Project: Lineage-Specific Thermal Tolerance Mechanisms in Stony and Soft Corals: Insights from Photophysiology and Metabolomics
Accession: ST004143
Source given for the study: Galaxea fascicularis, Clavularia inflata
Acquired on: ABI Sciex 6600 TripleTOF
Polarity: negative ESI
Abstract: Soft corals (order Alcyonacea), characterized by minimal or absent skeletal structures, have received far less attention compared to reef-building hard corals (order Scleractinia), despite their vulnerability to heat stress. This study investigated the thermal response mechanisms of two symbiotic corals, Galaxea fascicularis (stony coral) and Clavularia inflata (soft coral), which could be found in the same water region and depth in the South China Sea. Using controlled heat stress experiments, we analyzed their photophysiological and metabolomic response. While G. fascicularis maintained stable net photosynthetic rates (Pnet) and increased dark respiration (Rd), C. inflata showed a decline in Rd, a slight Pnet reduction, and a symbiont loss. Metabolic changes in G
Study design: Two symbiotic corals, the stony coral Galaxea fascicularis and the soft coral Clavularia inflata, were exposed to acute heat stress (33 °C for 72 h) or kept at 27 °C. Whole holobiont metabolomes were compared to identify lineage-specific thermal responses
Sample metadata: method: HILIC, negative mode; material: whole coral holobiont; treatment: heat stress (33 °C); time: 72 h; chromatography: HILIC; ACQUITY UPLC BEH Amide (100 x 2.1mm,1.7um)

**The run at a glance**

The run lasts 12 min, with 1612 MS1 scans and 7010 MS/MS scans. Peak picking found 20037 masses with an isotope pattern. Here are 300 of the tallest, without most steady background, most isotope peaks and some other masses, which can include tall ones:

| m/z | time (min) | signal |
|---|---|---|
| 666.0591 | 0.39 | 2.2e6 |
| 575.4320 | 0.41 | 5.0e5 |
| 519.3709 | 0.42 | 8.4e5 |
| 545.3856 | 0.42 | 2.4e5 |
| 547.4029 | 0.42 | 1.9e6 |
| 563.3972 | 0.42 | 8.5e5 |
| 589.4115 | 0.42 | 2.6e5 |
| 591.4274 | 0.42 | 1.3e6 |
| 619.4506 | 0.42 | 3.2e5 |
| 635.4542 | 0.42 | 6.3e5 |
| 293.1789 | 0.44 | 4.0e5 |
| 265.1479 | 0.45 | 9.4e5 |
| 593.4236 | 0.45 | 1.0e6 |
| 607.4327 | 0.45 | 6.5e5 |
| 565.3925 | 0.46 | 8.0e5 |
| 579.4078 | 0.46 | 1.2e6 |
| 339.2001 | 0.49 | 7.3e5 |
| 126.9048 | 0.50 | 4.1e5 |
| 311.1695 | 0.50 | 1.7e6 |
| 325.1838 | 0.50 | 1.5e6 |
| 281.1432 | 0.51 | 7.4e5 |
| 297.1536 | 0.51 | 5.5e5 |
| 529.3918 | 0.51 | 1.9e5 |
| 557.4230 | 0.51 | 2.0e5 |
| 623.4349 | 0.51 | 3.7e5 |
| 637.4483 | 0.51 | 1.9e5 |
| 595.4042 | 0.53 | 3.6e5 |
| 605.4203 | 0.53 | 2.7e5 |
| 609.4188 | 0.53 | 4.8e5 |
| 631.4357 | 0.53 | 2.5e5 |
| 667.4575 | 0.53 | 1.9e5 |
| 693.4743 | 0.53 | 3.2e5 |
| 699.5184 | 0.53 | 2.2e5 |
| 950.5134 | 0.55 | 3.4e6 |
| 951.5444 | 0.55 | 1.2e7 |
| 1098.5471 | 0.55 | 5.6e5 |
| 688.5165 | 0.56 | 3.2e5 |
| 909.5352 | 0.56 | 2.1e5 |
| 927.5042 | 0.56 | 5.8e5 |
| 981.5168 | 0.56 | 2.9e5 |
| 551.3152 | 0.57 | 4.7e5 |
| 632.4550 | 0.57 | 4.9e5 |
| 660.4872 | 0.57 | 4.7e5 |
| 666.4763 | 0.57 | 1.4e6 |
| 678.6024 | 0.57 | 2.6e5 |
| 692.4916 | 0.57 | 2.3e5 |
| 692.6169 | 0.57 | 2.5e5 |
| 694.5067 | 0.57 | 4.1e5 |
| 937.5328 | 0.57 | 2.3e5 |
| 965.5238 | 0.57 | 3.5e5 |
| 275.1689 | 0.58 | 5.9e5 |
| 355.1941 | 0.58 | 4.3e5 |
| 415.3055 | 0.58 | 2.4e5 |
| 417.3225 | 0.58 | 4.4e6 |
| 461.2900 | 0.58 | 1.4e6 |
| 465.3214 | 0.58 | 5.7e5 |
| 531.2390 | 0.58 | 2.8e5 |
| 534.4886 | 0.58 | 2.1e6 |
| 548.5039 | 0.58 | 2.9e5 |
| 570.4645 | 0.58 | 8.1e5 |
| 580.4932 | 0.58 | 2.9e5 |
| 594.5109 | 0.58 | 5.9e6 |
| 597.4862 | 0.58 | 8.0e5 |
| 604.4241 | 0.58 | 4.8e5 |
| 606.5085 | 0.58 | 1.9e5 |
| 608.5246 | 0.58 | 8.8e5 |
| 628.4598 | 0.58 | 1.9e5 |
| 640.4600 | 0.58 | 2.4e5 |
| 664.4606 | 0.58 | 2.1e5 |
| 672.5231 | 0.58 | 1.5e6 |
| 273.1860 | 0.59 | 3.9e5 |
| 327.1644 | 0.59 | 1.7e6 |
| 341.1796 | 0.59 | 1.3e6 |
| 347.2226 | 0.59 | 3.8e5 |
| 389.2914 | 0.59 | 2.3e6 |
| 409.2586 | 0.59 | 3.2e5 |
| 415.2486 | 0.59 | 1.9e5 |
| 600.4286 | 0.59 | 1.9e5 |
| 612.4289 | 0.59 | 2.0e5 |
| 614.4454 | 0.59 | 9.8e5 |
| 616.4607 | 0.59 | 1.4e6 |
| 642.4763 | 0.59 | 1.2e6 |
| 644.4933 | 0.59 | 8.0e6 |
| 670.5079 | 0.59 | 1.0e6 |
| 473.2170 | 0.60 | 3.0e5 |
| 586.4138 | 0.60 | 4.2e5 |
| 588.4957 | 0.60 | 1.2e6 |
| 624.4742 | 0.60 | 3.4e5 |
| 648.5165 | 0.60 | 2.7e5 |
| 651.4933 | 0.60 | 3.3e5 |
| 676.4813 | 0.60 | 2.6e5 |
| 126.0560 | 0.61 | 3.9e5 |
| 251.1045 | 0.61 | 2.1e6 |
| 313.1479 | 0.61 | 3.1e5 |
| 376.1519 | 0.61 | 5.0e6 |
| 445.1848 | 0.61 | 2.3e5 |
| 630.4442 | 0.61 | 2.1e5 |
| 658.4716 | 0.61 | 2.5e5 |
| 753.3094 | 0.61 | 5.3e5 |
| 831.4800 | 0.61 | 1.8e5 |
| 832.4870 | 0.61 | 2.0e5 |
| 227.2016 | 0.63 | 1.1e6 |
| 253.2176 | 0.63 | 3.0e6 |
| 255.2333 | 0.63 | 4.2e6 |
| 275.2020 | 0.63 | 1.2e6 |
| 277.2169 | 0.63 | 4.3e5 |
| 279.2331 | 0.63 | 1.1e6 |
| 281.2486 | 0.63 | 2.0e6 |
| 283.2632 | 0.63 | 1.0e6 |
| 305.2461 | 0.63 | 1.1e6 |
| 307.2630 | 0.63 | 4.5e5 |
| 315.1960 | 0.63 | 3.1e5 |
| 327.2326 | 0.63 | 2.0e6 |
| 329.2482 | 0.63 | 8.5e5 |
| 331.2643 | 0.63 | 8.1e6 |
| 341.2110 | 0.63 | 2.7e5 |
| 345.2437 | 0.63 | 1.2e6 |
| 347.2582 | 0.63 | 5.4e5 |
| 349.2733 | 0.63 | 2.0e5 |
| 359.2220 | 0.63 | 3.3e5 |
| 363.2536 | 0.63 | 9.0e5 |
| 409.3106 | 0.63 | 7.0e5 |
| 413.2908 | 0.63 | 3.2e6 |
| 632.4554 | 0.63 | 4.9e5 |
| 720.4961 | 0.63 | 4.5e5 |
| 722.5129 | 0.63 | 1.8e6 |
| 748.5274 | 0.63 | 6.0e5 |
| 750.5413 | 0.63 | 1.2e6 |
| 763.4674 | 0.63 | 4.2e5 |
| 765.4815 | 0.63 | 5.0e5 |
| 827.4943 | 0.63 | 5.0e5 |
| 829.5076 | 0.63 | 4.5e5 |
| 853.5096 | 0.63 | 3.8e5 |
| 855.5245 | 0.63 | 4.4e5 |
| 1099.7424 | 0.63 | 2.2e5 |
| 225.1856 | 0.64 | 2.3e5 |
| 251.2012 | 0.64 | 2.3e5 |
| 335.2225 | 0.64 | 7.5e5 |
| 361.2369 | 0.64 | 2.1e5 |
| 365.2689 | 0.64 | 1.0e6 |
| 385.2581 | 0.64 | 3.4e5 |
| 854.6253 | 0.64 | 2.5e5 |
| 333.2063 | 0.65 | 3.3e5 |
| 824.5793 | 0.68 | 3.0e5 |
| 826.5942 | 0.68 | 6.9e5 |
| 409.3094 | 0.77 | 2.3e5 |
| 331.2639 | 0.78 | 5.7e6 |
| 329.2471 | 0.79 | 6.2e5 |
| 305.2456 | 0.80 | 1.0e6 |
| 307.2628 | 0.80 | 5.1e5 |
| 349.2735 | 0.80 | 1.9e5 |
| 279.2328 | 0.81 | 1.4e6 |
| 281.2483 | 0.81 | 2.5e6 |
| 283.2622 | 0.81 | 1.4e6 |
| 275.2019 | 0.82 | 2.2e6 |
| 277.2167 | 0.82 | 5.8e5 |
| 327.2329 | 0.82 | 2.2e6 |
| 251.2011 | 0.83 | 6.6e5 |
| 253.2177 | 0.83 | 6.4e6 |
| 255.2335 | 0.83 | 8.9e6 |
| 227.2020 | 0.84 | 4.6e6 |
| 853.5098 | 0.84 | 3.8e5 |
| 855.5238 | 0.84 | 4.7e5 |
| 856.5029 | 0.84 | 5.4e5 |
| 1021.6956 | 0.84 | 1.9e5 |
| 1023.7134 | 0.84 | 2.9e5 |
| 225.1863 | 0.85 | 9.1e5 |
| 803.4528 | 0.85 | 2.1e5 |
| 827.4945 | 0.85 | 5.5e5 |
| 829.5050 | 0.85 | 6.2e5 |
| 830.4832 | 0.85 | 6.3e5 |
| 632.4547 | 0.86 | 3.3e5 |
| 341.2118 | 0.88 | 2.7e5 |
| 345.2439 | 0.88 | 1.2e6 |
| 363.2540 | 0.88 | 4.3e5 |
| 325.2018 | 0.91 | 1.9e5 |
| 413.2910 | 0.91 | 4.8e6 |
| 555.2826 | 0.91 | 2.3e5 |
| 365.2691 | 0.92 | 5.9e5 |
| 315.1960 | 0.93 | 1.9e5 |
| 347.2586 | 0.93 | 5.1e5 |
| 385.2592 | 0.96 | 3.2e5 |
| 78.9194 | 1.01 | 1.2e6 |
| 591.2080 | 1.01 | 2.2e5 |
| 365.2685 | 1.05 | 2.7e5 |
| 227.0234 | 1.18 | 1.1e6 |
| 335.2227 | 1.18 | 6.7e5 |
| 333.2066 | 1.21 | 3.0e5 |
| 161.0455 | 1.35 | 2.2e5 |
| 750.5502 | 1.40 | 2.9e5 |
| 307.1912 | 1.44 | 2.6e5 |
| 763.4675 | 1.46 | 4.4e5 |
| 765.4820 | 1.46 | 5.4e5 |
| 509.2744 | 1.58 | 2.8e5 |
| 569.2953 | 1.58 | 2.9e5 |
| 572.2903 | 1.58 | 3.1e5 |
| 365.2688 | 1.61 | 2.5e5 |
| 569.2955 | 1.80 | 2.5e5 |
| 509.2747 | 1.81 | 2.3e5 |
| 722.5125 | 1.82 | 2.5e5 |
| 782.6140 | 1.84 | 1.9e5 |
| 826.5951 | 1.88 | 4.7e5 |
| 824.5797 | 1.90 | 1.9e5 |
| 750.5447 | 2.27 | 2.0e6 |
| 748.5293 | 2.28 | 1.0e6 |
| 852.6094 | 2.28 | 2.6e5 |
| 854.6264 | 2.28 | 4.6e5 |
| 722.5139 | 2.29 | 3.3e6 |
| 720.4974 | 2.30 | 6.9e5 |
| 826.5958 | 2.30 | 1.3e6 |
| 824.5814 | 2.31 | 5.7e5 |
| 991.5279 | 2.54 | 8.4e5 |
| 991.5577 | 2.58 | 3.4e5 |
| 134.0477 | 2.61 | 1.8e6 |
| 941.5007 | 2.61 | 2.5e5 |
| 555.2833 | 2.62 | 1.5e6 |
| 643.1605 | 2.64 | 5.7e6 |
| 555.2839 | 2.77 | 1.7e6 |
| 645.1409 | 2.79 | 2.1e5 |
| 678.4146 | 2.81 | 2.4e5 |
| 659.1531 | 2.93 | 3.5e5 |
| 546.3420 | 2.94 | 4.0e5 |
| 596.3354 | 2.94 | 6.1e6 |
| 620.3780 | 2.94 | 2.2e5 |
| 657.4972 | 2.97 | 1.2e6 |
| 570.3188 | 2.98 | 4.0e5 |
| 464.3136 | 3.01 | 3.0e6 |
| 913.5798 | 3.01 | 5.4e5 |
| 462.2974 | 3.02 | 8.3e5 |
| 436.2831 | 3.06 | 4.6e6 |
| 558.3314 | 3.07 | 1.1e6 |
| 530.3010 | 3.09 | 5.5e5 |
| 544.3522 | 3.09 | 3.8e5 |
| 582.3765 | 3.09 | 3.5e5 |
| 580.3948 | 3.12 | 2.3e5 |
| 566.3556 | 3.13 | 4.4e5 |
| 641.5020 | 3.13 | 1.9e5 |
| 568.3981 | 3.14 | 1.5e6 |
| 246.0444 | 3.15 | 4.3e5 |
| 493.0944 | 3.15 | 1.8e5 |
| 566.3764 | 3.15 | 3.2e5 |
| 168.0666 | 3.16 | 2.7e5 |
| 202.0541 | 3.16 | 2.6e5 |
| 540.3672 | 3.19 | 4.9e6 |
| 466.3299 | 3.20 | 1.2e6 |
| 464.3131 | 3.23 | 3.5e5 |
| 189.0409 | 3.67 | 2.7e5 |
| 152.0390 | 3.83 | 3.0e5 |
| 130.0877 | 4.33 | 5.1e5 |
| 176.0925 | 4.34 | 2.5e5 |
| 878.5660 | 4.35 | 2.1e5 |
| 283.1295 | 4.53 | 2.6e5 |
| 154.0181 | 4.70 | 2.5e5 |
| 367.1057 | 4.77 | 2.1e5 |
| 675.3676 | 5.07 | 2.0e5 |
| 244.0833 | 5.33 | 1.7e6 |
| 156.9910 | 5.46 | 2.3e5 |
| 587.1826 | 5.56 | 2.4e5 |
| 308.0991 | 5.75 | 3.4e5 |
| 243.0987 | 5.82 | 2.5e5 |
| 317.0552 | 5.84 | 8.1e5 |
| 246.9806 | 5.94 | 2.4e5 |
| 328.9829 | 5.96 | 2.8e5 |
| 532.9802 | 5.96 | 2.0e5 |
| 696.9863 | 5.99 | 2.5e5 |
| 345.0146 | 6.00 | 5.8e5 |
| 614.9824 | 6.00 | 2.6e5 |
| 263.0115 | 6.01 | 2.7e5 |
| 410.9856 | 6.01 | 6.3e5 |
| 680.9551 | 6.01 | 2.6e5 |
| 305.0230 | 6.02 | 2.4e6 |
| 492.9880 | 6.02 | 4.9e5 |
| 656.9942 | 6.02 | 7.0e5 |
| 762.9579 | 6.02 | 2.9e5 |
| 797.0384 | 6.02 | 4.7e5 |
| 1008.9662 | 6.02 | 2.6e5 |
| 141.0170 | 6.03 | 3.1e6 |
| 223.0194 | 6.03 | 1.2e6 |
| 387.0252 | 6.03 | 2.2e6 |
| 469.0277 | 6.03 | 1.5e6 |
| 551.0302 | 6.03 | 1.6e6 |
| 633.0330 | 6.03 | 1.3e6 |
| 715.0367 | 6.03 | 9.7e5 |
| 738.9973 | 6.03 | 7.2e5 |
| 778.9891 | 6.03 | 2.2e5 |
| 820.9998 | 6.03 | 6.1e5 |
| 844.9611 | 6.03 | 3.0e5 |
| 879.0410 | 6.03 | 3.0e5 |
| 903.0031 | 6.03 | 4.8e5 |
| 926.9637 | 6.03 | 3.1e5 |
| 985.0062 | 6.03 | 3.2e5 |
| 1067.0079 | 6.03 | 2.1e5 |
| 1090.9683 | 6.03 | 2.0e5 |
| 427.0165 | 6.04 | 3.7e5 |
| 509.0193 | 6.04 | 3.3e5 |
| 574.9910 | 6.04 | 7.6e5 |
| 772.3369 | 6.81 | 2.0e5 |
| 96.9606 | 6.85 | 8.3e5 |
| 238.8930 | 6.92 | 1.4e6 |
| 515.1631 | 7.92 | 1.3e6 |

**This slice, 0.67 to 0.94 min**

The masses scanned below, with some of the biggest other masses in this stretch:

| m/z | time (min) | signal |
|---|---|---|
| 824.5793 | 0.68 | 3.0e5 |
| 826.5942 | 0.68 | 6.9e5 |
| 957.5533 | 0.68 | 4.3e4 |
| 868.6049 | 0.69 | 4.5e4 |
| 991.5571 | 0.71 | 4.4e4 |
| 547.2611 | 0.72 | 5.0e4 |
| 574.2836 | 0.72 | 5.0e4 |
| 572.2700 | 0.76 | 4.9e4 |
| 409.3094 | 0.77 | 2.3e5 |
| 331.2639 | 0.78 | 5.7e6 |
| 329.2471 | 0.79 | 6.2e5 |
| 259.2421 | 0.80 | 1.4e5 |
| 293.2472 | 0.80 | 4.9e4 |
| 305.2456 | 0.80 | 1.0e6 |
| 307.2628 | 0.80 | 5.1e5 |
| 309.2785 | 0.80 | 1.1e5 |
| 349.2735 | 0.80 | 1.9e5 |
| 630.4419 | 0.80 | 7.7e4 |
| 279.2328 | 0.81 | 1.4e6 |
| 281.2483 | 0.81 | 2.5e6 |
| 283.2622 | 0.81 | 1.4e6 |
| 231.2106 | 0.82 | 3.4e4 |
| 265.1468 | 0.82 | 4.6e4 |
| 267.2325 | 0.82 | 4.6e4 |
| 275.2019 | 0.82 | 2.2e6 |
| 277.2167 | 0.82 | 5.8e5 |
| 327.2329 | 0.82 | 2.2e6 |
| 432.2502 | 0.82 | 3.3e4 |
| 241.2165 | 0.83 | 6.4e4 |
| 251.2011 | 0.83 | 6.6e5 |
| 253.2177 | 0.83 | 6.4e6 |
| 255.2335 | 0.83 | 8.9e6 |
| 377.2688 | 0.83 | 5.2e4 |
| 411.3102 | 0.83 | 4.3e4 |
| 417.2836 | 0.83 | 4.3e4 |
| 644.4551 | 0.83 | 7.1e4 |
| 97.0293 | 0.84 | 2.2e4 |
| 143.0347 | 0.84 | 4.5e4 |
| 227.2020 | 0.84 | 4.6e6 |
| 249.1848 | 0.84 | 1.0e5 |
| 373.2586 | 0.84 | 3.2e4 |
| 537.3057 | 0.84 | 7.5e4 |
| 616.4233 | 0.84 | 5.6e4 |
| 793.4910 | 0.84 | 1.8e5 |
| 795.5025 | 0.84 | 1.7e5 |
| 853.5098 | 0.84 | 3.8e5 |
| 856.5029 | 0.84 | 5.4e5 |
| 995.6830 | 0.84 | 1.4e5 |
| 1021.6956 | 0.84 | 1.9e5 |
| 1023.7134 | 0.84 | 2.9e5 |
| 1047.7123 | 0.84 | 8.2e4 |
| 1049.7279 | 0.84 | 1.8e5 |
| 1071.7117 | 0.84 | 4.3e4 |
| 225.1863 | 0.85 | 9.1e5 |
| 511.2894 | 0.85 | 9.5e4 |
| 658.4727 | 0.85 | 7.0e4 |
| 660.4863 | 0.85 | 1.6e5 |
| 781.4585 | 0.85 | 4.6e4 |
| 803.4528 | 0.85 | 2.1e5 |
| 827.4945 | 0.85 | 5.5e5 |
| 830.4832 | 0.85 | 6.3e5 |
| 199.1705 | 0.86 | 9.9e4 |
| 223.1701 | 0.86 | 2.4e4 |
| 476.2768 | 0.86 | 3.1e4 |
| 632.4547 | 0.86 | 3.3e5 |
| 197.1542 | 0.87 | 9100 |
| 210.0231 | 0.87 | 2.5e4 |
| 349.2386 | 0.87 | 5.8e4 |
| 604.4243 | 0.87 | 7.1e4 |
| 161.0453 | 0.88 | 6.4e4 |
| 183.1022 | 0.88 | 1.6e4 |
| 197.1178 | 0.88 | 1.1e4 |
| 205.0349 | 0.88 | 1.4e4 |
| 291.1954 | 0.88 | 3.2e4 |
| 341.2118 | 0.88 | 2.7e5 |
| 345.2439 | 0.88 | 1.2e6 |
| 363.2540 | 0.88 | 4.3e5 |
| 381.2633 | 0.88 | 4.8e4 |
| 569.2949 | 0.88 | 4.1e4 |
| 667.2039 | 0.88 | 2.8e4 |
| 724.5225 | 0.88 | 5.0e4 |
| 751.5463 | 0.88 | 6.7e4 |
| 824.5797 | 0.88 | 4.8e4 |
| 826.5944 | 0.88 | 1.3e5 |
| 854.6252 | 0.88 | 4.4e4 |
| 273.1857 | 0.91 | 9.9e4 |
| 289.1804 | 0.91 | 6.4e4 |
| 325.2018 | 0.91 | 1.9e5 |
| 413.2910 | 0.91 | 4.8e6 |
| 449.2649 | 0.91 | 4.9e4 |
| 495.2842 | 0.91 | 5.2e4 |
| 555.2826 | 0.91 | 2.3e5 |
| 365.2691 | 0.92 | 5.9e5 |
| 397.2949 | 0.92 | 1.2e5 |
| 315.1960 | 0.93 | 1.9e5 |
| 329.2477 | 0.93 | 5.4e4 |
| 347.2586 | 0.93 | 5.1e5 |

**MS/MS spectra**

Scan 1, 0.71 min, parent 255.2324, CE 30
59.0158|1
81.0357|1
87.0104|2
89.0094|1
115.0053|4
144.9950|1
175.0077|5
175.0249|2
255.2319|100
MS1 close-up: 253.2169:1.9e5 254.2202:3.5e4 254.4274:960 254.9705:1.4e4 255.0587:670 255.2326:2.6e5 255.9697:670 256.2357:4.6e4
Tentative composition C16H31O2-.

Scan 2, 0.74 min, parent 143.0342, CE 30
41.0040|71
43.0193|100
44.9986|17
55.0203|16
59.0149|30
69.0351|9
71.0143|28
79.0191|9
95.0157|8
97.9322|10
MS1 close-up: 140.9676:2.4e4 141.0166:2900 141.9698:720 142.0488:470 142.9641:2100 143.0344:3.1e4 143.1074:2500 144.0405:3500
Composition C6H7O4-; not identified further. Confidence 1.00.
Peak formulas, by exact mass:
  79.0191: C5H3O-
  71.0143: C3H3O2-
  69.0351: C4H5O-
  59.0149: C2H3O2-
  44.9986: CHO2-
  43.0193: C2H3O-
  41.0040: C2HO-

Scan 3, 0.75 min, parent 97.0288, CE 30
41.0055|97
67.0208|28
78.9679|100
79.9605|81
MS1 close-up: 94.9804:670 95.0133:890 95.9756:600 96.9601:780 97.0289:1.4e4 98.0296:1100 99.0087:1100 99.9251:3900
Composition C5H5O2-; not identified further. This scan alone may not settle the call. Much of the strong signal is not assigned to this ion.

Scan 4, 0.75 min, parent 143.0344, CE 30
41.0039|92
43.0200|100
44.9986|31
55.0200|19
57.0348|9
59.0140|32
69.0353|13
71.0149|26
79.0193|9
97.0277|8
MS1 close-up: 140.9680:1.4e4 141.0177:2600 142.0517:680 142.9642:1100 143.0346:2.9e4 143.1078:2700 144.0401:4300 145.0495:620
Composition C6H7O4-; not identified further. Confidence 1.00.
Peak formulas, by exact mass:
  79.0193: C5H3O-
  71.0149: C3H3O2-
  69.0353: C4H5O-
  59.0140: C2H3O2-
  57.0348: C3H5O-
  55.0200: C3H3O-
  44.9986: CHO2-
  43.0200: C2H3O-
  41.0039: C2HO-

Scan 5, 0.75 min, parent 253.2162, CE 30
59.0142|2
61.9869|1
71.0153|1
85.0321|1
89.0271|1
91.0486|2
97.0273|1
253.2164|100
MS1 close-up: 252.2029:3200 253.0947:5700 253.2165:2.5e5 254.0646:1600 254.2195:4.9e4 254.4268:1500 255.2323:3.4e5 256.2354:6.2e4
Composition C16H29O2-; not identified further. This scan alone may not settle the call.

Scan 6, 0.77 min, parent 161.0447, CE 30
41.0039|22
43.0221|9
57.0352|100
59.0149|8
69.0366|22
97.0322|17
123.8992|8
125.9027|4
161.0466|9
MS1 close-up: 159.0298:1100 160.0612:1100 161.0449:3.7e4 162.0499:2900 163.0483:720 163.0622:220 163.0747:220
Ion C6H9O5-, likely [M-H]- of C6H10O5; structure open. Confidence 0.89.
Structure candidates for C6H10O5 [M-H]-, most likely first:
  5,6-dihydroxy-2-oxohexanoic acid, O=C(O)C(=O)CCC(O)CO: 0.07
  1,6-anhydro-b-glucose, OC1C2COC(O2)C(O)C1O: 0.04
  3-hydroxy-5-(hydroxymethyl)oxolane-3-carboxylic acid, O=C(O)C1(O)COC(CO)C1: 0.03
  something else: 0.86
Peak formulas, by exact mass:
  161.0466: C6H9O5- precursor
  59.0149: C2H3O2-
  57.0352: C3H5O-
  41.0039: C2HO-

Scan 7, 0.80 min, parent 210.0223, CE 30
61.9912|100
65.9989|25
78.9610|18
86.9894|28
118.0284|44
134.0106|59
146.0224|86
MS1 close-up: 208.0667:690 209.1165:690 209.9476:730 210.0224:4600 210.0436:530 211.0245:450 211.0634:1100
Tentative composition C9H8NO3S-. This scan alone may not settle the call. Much of the strong signal is not assigned to this ion.

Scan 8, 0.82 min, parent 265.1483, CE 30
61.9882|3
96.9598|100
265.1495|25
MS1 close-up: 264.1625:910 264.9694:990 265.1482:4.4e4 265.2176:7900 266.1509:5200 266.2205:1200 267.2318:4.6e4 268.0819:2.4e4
Ion C12H25O4S-, likely [M-H]- of C12H26O4S; structure open. Confidence 0.77. Likely class: Organic sulfuric acids and derivatives.
Structure candidates for C12H26O4S [M-H]-, most likely first:
  dodecan-5-yl hydrogen sulfate, CCCCCCCC(CCCC)OS(=O)(=O)O: 0.15
  Dodecyl sulfate, CCCCCCCCCCCCOS(=O)(=O)O: 0.07
  dodecan-6-yl hydrogen sulfate, CCCCCCC(CCCCC)OS(=O)(=O)O: 0.06
  7-methylundecyl hydrogen sulfate, CCCCC(C)CCCCCCOS(=O)(=O)O: 0.05
  2-methylundecyl hydrogen sulfate, CCCCCCCCCC(C)COS(=O)(=O)O: 0.04
  something else: 0.63
Peak formulas, by exact mass:
  265.1495: C12H25O4S- precursor
  96.9598: HO4S-

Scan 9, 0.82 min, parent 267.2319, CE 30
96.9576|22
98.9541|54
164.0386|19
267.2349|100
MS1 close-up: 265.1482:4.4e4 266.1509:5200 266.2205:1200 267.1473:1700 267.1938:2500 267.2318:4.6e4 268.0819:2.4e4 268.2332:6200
Tentative composition C17H31O2-.

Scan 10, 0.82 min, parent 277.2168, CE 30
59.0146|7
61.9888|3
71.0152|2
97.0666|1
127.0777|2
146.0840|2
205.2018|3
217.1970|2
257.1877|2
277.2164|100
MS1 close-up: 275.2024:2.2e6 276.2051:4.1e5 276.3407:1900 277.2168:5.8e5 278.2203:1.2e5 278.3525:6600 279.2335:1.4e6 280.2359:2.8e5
Elutes with scan 1, and together they fit one molecule, C15H30, as [M+HCOO]- there and [M-H+HCOONa]- here. Without that clue: Composition C18H29O2-; not identified further.

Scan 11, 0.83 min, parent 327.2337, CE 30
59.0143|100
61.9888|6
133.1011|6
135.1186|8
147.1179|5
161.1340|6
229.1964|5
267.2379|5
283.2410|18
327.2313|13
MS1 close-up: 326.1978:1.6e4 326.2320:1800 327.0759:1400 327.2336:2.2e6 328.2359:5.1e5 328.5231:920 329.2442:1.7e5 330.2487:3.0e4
Composition C22H31O2-; not identified further. Confidence 1.00. Likely class: Fatty Acyls.
Peak formulas, by exact mass:
  327.2313: C22H31O2- precursor
  283.2410: C21H31-
  229.1964: C17H25-
  161.1340: C12H17-
  147.1179: C11H15-
  135.1186: C10H15-
  133.1011: C10H13-
  59.0143: C2H3O2-

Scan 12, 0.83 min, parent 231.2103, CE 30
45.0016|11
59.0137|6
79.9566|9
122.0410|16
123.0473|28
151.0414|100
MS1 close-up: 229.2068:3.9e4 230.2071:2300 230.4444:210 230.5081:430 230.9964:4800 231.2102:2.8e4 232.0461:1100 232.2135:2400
Comes out with scan 1, and the two masses fit one molecule, C15H30, as [M+HCOO]- there and [M+Na-2H]- here. Going by this scan only: Tentative composition C17H27-. Another ion of the same compound would help confirm this. Much of the strong signal is not assigned to this ion.

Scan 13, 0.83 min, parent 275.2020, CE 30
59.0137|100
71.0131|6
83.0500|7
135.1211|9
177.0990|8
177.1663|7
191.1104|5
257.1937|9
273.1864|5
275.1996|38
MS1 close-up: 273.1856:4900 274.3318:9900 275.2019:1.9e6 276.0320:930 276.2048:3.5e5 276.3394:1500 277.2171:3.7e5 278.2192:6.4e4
Tentative composition C18H27O2-. This scan alone may not settle the call. Confidence 0.72.
Peak formulas, by exact mass:
  275.1996: C18H27O2- precursor
  83.0500: C5H7O-
  71.0131: C3H3O2-
  59.0137: C2H3O2-

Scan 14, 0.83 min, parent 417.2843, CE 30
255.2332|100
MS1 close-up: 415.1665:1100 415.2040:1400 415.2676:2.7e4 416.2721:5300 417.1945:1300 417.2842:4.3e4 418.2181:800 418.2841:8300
Ion C22H41O7-, likely [M-H]- of C22H42O7; structure open. Confidence 0.79.
Structure candidates for C22H42O7 [M-H]-, most likely first:
  CCCCCCCCCCCCCCCC(=O)OCC1OC(O)C(O)C(O)C1O: 0.28
  3,4,5-trihydroxy-6-(hydroxymethyl)oxan-2-yl hexadecanoate, CCCCCCCCCCCCCCCC(=O)OC1OC(CO)C(O)C(O)C1O: 0.11
  something else: 0.61
Peak formulas, by exact mass:
  255.2332: C16H31O2-

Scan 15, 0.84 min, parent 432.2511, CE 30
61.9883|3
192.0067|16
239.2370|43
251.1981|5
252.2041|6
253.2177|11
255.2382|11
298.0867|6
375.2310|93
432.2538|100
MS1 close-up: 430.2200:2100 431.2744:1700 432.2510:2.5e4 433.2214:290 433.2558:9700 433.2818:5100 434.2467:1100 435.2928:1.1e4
Ion C21H39NO6P-, likely [M-H]- of C21H40NO6P; structure open. Confidence 0.70.
Structure candidates for C21H40NO6P [M-H]-, most likely first:
  CCCCCCCCCCCCCCC=COCC(O)COP(=O)(O)OCC#N (in silico): 0.14
  something else: 0.86
Peak formulas, by exact mass:
  432.2538: C21H39NO6P- precursor
  375.2310: C19H36O5P-
  253.2177: C16H29O2-
  239.2370: C16H31O-
  192.0067: C5H7NO5P-

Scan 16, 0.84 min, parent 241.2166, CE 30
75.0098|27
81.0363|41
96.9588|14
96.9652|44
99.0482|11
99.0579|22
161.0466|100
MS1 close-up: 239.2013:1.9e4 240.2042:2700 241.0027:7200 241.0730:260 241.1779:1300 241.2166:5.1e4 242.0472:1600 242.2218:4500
Tentative composition C15H29O2-. Much of the strong signal is not assigned to this ion.

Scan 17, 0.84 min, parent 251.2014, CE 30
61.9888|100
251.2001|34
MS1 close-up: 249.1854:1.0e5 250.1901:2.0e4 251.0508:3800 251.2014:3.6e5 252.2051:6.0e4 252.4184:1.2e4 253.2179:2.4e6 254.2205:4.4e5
Tentative composition C16H27O2-. This scan alone may not settle the call. Much of the strong signal is not assigned to this ion.

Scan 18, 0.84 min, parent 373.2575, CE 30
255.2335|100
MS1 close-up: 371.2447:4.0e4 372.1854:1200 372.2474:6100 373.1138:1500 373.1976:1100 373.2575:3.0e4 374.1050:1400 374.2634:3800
Ion C20H37O6-, likely [M-H]- of C20H38O6; structure open. Confidence 0.76.
Peak formulas, by exact mass:
  255.2335: C16H31O2-

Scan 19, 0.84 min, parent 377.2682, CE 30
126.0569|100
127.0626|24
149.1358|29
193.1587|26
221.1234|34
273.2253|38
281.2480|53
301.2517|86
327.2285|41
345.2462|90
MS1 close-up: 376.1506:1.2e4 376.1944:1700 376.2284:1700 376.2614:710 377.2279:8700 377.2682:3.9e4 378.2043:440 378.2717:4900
Tentative composition C23H37O4-.

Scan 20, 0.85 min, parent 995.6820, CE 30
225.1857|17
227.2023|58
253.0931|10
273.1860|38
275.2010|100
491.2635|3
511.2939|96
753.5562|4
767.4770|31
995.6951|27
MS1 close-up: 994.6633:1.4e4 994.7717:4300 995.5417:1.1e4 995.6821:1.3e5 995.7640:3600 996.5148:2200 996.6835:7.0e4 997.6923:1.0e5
Tentative composition C59H95O12-. Confidence 0.53.
Peak formulas, by exact mass:
  767.4770: C45H67O10-
  753.5562: C43H77O10-
  511.2939: C27H43O9-
  275.2010: C18H27O2-
  273.1860: C18H25O2-
  253.0931: C9H17O8-
  227.2023: C14H27O2-
  225.1857: C14H25O2-

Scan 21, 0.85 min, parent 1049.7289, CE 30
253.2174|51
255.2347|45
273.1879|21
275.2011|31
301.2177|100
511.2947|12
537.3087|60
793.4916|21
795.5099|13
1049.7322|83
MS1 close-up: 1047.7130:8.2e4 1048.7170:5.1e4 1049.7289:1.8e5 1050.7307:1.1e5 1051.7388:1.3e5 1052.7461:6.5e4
Tentative composition C63H101O12-. Confidence 0.58.
Peak formulas, by exact mass:
  1049.7322: C63H101O12- precursor
  795.5099: C47H71O10-
  793.4916: C47H69O10-
  511.2947: C27H43O9-
  301.2177: C20H29O2-
  275.2011: C18H27O2-
  273.1879: C18H25O2-
  255.2347: C16H31O2-
  253.2174: C16H29O2-

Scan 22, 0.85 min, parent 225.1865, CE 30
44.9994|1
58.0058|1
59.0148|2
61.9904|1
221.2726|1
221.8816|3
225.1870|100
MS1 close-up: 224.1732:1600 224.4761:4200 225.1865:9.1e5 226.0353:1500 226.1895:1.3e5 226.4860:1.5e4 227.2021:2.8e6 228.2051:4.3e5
Composition C14H25O2-; not identified further. This scan alone may not settle the call.

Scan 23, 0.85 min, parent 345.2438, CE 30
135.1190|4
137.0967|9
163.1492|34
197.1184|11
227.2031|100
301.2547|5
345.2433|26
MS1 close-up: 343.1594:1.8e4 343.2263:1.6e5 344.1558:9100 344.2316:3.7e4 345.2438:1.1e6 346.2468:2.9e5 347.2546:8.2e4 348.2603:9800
Tentative composition C22H33O3-. Confidence 0.82.
Peak formulas, by exact mass:
  345.2433: C22H33O3- precursor
  301.2547: C21H33O-
  227.2031: C14H27O2-
  197.1184: C11H17O3-
  163.1492: C12H19-
  137.0967: C9H13O-

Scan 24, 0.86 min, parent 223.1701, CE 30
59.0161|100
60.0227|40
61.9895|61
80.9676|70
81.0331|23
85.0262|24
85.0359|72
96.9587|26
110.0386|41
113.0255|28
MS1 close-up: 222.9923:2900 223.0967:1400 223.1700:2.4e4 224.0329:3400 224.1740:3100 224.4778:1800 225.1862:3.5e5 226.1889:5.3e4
Unknown.

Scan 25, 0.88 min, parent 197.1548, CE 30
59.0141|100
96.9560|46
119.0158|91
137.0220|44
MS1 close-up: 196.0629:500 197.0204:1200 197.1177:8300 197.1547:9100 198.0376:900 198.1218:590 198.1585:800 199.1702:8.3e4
Ion C12H21O2-, likely [M-H]- of C12H22O2; structure open. Much of the strong signal is not assigned to this ion. The spectrum may be mixed.

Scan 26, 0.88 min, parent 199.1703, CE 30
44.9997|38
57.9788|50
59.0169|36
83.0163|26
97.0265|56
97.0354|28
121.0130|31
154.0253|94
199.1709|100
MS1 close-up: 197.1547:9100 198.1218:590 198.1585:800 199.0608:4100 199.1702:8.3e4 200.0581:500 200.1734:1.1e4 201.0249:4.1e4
Ion C12H23O2-, likely [M-H]- of C12H24O2; structure open. Much of the strong signal is not assigned to this ion.

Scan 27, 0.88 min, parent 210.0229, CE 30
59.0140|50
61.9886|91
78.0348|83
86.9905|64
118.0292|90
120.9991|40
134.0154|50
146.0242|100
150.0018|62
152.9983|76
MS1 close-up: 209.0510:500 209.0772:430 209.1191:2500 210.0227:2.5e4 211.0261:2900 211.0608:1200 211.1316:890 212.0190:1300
Tentative composition C9H8NO3S-. Confidence 0.64.
Peak formulas, by exact mass:
  150.0018: C7H4NOS-
  118.0292: C7H4NO-
  86.9905: C3H3OS-
  78.0348: C5H4N-
  59.0140: C2H3O2-

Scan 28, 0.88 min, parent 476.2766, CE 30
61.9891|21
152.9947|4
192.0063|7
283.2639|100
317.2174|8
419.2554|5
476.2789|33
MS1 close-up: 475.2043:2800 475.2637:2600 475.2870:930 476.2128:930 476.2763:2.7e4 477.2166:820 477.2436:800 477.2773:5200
Tentative composition C23H43NO7P-. Another ion of the same compound would help confirm this. Confidence 0.52.
Peak formulas, by exact mass:
  476.2789: C23H43NO7P- precursor
  419.2554: C21H40O6P-
  283.2639: C18H35O2-
  192.0063: C5H7NO5P-
  152.9947: C3H6O5P-

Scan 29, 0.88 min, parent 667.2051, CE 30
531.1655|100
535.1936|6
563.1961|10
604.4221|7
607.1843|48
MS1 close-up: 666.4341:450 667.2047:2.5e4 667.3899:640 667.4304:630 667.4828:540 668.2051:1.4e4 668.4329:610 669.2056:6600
Tentative composition C34H35O14-. Confidence 0.57.
Peak formulas, by exact mass:
  607.1843: C32H31O12-
  563.1961: C31H31O10-
  535.1936: C30H31O9-
  531.1655: C30H27O9-

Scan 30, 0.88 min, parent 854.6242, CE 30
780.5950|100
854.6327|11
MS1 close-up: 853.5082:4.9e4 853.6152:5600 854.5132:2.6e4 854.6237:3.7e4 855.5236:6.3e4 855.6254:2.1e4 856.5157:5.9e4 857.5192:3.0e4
A weak lead: PC O-38:4, C46H86NO7P, [M+CH3COO]-. Confidence 0.57.

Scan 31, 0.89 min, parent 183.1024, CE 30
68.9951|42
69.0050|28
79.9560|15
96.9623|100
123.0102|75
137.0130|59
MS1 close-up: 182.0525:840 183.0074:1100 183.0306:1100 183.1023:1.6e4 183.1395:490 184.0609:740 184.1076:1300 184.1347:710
Composition C10H15O3-; not identified further. Possibly formed in the source. Much of the strong signal is not assigned to this ion.

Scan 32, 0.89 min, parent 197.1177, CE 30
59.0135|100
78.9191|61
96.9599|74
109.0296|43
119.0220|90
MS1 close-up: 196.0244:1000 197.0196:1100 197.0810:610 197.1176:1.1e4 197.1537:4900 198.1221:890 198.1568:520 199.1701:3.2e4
Appears at about the same time as scan 23, whose fragments include this mass, so it may be a piece broken off in the ion source. From this scan alone: Tentative composition C11H17O3-. Much of the strong signal is not assigned to this ion.

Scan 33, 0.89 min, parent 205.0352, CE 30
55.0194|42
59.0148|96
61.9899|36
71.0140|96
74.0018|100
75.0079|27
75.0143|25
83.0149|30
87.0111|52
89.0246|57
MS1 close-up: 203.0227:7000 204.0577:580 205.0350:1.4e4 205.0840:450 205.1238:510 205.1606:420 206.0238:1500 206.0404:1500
Composition C7H9O7-; not identified further. Confidence 0.99.
Peak formulas, by exact mass:
  89.0246: C3H5O3-
  83.0149: C4H3O2-
  71.0140: C3H3O2-
  59.0148: C2H3O2-
  55.0194: C3H3O-

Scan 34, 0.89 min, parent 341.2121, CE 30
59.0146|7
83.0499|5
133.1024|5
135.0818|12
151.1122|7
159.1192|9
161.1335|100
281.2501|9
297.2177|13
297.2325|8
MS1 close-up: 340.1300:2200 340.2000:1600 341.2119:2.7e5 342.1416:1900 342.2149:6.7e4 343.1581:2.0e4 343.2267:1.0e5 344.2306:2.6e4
Likely the lipid FA 22:7;O (C22H30O3, [M-H]-). Confidence 0.82.
Peak formulas, by exact mass:
  161.1335: C12H17-
  151.1122: C10H15O-
  135.0818: C9H11O-
  133.1024: C10H13-
  83.0499: C5H7O-
  59.0146: C2H3O2-

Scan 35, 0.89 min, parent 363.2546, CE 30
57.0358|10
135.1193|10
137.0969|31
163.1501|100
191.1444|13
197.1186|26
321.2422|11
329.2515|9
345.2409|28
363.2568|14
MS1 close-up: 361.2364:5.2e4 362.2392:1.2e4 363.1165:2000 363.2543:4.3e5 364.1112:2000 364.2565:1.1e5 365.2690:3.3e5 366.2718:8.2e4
Composition C22H35O4-; not identified further. Confidence 1.00.
Peak formulas, by exact mass:
  363.2568: C22H35O4- precursor
  345.2409: C22H33O3-
  321.2422: C20H33O3-
  197.1186: C11H17O3-
  191.1444: C13H19O-
  163.1501: C12H19-
  137.0969: C9H13O-
  57.0358: C3H5O-

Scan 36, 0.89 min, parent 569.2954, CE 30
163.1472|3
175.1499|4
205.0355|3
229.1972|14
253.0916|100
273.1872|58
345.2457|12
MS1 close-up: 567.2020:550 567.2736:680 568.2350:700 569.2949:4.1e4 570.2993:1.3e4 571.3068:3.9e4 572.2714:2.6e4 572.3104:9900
A weak lead: MGMG 18:5, C27H42O9, [M+CH3COO]-. Confidence 0.57.
Peak formulas, by exact mass:
  345.2457: C22H33O3-
  273.1872: C18H25O2-
  253.0916: C9H17O8-
  229.1972: C17H25-
  175.1499: C13H19-

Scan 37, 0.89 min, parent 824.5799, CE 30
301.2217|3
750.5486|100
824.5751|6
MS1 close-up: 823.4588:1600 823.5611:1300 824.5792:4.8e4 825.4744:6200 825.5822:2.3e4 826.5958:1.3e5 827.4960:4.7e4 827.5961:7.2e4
Composition C46H83NO9P-; not identified further.

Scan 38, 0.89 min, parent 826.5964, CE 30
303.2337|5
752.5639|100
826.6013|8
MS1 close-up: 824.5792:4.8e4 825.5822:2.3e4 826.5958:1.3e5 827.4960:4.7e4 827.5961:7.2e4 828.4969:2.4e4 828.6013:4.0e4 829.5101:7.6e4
Composition C46H85NO9P-; not identified further.

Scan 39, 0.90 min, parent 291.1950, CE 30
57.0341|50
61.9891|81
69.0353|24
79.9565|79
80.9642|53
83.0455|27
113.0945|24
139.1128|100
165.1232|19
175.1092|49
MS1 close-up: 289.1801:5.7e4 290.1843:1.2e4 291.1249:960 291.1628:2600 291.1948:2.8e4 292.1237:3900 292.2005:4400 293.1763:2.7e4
Tentative composition C18H27O3-.

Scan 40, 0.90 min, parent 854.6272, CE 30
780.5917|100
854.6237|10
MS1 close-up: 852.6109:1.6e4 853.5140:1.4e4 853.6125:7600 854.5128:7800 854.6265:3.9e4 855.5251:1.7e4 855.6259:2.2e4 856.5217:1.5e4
Ion C48H89NO9P-, likely [M+CH3COO]- of C46H86NO7P; structure open. Confidence 0.84. Likely class: Glycerophospholipids.
Peak formulas, by exact mass:
  854.6237: C48H89NO9P- precursor
  780.5917: C45H83NO7P-

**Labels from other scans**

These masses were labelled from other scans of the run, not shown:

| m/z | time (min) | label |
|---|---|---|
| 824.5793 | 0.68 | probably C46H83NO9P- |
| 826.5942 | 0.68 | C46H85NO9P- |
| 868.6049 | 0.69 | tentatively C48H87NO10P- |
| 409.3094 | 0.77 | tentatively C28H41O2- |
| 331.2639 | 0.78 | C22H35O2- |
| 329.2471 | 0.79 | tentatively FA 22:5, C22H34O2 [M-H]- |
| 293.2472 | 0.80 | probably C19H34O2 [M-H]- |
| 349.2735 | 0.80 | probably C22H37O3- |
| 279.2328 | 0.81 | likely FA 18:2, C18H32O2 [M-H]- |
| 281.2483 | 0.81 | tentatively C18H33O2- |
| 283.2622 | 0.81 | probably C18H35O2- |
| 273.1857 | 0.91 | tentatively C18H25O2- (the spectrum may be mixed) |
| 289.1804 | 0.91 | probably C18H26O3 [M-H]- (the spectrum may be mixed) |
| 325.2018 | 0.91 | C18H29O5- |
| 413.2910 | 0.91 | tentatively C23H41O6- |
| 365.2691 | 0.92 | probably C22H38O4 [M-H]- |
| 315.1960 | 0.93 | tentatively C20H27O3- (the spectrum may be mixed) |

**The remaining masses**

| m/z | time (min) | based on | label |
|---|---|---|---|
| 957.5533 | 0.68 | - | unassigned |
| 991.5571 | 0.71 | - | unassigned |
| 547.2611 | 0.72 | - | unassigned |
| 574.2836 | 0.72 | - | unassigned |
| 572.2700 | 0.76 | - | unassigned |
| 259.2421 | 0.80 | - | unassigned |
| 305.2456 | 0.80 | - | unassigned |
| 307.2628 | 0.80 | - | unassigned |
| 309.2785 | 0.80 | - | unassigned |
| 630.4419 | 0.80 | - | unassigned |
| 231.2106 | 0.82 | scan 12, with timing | tentatively C17H27- (the spectrum may be mixed), though it may just be [M+Na-2H]- of the molecule that gives 255.2335 (tentatively C15H30) |
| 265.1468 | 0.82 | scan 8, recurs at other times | probably C12H26O4S [M-H]- (perhaps background, or a peak's tail) |
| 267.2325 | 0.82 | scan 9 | tentatively C17H31O2- |
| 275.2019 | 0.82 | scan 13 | tentatively C18H27O2- |
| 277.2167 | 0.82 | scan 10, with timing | probably C18H29O2-, though it may just be [M-H+HCOONa]- of the molecule that gives 255.2335 (tentatively C15H30) |
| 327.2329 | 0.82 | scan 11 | C22H31O2- |
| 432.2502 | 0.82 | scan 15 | probably C21H40NO6P [M-H]- |
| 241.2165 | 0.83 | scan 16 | tentatively C15H29O2- (the spectrum may be mixed) |
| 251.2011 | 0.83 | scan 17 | tentatively C16H27O2- (the spectrum may be mixed) |
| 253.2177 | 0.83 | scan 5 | probably C16H29O2- |
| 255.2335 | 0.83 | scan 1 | tentatively C16H31O2- |
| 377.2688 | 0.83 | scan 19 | tentatively C23H37O4- |
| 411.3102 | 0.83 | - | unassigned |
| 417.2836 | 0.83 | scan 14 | probably C22H42O7 [M-H]- |
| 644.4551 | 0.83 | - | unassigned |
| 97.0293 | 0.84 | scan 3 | probably C5H5O2- (the spectrum may be mixed) |
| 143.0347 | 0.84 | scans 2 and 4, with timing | probably [M-H-H2O]- of the molecule that gives 161.0453 (C6H10O5) |
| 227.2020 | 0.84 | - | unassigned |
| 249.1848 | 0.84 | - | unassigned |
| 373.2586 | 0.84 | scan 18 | probably C20H38O6 [M-H]- |
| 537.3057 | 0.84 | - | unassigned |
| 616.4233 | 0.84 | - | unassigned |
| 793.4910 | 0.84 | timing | probably an in-source fragment of the molecule that gives 1049.7279 (tentatively C63H101O12-) |
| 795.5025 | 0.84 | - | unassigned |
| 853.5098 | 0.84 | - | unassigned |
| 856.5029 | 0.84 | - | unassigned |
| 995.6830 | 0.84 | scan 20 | tentatively C59H95O12- |
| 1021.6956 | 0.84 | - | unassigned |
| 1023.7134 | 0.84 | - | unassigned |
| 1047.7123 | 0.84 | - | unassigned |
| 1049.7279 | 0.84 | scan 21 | tentatively C63H101O12- |
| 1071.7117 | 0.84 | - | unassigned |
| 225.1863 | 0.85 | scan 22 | probably C14H25O2- |
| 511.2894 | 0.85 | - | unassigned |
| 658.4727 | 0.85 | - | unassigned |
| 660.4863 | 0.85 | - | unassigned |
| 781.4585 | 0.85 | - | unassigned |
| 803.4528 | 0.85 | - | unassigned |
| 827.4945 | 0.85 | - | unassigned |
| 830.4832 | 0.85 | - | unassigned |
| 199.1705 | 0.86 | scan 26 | probably C12H24O2 [M-H]- (the spectrum may be mixed) |
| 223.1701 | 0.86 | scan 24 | unassigned |
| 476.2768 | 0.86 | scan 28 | tentatively C23H43NO7P- |
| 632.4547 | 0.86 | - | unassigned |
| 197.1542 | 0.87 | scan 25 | probably C12H22O2 [M-H]- (the spectrum may be mixed) |
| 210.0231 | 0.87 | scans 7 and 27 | tentatively C9H8NO3S- (the spectrum may be mixed) |
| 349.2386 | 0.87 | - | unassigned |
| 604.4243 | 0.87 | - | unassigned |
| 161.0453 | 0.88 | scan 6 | probably C6H10O5 [M-H]- |
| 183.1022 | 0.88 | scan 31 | probably C10H15O3- (the spectrum may be mixed) |
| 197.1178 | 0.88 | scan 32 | tentatively C11H17O3- (the spectrum may be mixed) |
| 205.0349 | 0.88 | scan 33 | C7H9O7- |
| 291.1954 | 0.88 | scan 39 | tentatively C18H27O3- |
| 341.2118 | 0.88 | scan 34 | likely FA 22:7;O, C22H30O3 [M-H]- |
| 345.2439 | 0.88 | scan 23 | tentatively C22H33O3- |
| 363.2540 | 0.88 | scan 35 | C22H35O4- |
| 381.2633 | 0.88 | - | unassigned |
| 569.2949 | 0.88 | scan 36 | tentatively MGMG 18:5, C27H42O9 [M+CH3COO]- |
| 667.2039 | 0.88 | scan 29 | tentatively C34H35O14- |
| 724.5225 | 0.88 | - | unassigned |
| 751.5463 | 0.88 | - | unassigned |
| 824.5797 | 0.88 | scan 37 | probably C46H83NO9P- |
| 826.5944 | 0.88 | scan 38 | probably C46H85NO9P- |
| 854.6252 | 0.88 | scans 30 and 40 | tentatively PC O-38:4, C46H86NO7P [M+CH3COO]- |
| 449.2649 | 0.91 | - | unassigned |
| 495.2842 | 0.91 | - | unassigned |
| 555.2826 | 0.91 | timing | probably [M+HCOO]- of the molecule that gives 569.2949 (tentatively MGMG 18:5) |
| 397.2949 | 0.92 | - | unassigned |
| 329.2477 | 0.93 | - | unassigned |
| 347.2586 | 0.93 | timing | probably [M-H-H2O]- of the molecule that gives 365.2691 (C22H38O4) |

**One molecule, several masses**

- At 0.88 min, 2 masses probably come from one molecule, tentatively MGMG 18:5 (C27H42O9): 569.2949 [M+CH3COO]- and 555.2826 [M+HCOO]-.
- At 0.88 min, 2 masses probably come from one molecule, C6H10O5: 161.0453 [M-H]- and 143.0347 [M-H-H2O]-.
- At 0.92 min, 2 masses probably come from one molecule, C22H38O4: 365.2691 [M-H]- and 347.2586 [M-H-H2O]-.